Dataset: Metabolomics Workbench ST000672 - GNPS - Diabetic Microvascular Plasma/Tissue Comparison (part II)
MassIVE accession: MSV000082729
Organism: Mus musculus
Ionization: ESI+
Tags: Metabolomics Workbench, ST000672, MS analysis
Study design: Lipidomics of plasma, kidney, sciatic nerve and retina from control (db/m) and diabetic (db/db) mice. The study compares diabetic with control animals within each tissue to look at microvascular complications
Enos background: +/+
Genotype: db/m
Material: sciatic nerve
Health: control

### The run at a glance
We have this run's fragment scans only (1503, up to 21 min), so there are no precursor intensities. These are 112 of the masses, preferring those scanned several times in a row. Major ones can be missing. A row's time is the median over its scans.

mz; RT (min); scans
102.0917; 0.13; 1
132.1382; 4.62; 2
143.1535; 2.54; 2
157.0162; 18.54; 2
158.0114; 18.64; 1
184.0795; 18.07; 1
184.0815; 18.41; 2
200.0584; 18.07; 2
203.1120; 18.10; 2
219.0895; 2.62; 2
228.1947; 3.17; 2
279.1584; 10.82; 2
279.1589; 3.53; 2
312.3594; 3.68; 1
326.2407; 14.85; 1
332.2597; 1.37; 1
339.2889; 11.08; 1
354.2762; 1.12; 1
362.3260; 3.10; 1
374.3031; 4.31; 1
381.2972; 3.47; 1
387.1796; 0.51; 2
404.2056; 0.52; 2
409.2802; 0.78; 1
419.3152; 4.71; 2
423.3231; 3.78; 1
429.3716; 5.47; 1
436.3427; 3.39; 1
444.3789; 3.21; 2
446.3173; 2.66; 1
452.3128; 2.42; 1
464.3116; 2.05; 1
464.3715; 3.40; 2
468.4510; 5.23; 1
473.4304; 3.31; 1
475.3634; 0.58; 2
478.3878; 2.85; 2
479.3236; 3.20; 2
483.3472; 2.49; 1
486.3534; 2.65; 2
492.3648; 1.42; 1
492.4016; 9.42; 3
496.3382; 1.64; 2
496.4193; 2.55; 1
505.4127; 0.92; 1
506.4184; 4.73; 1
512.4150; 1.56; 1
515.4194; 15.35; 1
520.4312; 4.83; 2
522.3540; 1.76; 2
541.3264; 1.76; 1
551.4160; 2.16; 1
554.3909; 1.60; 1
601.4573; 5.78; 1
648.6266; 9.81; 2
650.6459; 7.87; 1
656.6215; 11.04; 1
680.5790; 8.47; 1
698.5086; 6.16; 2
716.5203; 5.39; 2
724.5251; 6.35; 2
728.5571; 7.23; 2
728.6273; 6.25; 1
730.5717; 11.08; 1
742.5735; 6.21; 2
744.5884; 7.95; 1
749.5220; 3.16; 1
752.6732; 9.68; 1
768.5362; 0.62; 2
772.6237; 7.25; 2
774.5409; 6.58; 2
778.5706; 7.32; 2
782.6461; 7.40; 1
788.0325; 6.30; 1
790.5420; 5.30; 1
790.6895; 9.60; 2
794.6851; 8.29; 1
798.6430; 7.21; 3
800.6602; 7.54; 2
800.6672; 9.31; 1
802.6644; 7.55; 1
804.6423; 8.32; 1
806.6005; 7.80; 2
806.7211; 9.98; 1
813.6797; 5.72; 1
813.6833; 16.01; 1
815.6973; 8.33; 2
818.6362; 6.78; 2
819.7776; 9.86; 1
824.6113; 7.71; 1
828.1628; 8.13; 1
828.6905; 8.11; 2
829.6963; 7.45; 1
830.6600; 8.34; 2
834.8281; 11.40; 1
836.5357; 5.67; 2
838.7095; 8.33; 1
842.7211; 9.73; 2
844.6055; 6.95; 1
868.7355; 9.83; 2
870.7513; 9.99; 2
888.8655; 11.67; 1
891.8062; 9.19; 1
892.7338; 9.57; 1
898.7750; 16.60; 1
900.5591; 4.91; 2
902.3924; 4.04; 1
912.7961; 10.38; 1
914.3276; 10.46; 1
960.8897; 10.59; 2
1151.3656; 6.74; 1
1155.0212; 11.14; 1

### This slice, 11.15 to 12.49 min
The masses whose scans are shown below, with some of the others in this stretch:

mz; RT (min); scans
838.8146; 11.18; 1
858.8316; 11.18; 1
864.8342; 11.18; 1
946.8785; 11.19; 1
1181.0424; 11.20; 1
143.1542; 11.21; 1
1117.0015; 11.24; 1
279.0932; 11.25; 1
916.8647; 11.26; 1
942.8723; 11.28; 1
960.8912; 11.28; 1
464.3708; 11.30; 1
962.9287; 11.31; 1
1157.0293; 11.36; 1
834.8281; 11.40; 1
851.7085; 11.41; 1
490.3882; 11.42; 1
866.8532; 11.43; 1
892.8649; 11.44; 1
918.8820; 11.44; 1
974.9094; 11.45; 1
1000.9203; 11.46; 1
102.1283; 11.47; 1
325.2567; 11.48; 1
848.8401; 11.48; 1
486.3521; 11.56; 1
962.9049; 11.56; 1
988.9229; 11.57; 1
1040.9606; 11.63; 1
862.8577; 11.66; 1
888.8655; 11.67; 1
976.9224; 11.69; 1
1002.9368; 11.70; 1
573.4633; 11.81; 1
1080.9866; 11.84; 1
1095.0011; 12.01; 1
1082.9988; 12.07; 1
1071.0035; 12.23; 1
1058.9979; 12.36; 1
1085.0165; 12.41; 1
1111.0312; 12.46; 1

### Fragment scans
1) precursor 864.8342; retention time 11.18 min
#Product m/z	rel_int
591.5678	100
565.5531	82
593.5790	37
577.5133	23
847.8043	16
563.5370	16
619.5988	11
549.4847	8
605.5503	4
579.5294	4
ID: Ion formula probably C55H110NO5+.
Peak assignments: m/z 619.5988 C41H79O3+; m/z 591.5678 C39H75O3+; m/z 565.5531 C37H73O3+; m/z 563.5370 C37H71O3+

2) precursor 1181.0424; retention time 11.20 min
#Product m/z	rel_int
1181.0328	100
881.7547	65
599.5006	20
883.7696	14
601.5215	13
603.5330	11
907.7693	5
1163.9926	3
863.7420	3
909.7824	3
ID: Ion formula probably C75H138NO8+. (p = 0.65). Class: Glycerolipids.
Peak assignments: m/z 1181.0328 C75H138NO8+ precursor; m/z 907.7693 C59H103O6+; m/z 883.7696 C57H103O6+; m/z 881.7547 C57H101O6+

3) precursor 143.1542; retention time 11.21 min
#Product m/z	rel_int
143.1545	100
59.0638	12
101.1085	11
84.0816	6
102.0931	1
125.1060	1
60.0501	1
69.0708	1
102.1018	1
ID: Ion formula probably C8H19N2+. The call may need more than this one scan.

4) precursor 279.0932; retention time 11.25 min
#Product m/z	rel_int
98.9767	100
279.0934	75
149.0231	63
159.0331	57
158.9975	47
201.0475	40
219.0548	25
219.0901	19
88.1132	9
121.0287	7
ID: Composition C18H16OP+; not identified further. Some main peaks are unassigned, so the spectrum may be mixed.

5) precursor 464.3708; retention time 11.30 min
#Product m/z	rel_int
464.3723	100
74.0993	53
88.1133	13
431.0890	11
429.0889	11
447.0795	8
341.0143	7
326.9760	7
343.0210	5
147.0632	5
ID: Ion formula probably C28H50NO4+. A better scan would help confirm this.

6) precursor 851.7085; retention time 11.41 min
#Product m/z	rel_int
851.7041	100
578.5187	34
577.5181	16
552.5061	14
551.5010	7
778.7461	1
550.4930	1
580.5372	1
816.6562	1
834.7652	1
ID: Composition C53H96NaO6+; not identified further. This ion alone may not settle the call.

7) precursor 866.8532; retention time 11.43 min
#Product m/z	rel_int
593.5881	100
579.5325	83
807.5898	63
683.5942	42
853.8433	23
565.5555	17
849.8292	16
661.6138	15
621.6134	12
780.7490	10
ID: Ion formula probably C55H112NO5+.

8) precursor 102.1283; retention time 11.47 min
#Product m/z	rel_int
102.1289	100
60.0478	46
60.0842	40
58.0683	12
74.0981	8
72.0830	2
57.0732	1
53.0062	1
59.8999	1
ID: Ion formula probably C6H16N+.

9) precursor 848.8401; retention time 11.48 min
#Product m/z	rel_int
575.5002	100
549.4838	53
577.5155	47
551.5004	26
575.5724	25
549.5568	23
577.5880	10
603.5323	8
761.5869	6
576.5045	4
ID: Ion formula probably C55H110NO4+. This ion alone may not settle the call.

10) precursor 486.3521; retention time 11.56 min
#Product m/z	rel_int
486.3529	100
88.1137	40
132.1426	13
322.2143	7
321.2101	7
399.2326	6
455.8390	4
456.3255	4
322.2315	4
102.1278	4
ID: Ion formula probably C28H49NNaO4+. This ion alone may not settle the call.

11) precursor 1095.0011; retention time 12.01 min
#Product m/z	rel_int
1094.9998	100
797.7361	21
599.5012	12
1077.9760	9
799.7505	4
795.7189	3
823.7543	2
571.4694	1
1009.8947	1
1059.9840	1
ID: Ion formula probably C71H132NO6+.
Peak assignments: m/z 1094.9998 C71H132NO6+ precursor; m/z 1077.9760 C71H129O6+ (loss of NH3); m/z 823.7543 C55H99O4+; m/z 799.7505 C53H99O4+; m/z 797.7361 C53H97O4+; m/z 795.7189 C53H95O4+

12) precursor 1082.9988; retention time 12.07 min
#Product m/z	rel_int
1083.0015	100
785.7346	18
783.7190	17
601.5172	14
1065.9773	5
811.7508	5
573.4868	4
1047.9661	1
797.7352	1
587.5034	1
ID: Ion formula probably C70H132NO6+. (p = 0.58).
Peak assignments: m/z 1083.0015 C70H132NO6+ precursor; m/z 1065.9773 C70H129O6+ (loss of NH3); m/z 1047.9661 C70H127O5+ (loss of H2O + NH3); m/z 811.7508 C54H99O4+; m/z 797.7352 C53H97O4+; m/z 785.7346 C52H97O4+; m/z 783.7190 C52H95O4+; m/z 601.5172 C39H69O4+

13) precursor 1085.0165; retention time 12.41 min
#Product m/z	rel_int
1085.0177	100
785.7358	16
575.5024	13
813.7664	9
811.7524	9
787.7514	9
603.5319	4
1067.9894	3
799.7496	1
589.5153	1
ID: Ion formula probably C70H134NO6+.
Peak assignments: m/z 1085.0177 C70H134NO6+ precursor; m/z 1067.9894 C70H131O6+ (loss of NH3); m/z 813.7664 C54H101O4+; m/z 811.7524 C54H99O4+; m/z 799.7496 C53H99O4+; m/z 787.7514 C52H99O4+; m/z 785.7358 C52H97O4+; m/z 603.5319 C39H71O4+

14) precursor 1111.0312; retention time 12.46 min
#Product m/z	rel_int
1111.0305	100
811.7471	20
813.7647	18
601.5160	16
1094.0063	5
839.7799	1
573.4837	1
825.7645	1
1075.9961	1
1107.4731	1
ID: Composition C72H136NO6+; not identified further.

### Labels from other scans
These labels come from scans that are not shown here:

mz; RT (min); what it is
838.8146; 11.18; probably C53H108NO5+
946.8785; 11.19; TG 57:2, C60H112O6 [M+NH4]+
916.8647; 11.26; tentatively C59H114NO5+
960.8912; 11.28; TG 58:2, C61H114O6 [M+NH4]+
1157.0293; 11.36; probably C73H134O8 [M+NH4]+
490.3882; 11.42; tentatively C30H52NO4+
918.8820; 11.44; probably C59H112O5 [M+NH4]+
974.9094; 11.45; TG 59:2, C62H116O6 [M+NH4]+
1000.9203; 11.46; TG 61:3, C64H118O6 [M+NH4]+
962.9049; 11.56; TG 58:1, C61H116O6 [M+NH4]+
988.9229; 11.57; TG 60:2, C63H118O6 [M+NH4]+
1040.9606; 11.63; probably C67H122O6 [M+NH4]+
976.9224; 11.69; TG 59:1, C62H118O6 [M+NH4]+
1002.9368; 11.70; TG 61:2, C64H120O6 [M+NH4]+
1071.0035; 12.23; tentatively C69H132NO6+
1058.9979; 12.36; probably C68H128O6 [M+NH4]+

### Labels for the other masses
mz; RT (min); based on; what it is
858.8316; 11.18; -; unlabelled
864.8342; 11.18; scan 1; tentatively C55H110NO5+
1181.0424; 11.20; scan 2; tentatively C75H138NO8+
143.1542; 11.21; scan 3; tentatively C8H19N2+
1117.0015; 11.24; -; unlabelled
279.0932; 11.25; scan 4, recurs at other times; probably C18H16OP+ (the spectrum may be mixed) (perhaps background, or a peak's tail)
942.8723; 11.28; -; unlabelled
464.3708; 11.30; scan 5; tentatively C28H50NO4+
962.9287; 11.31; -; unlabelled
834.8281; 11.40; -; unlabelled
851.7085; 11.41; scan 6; probably C53H96NaO6+
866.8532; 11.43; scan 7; tentatively C55H112NO5+
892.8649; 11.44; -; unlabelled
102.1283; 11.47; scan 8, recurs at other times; tentatively C6H16N+ (perhaps background, or a peak's tail)
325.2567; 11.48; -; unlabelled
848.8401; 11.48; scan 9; tentatively C55H110NO4+
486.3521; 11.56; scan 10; tentatively C28H49NNaO4+
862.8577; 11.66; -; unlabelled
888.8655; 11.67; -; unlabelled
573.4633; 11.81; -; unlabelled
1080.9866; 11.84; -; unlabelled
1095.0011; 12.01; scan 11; tentatively C71H132NO6+
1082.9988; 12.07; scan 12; tentatively C70H132NO6+
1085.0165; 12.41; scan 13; tentatively C70H134NO6+
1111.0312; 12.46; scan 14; probably C72H136NO6+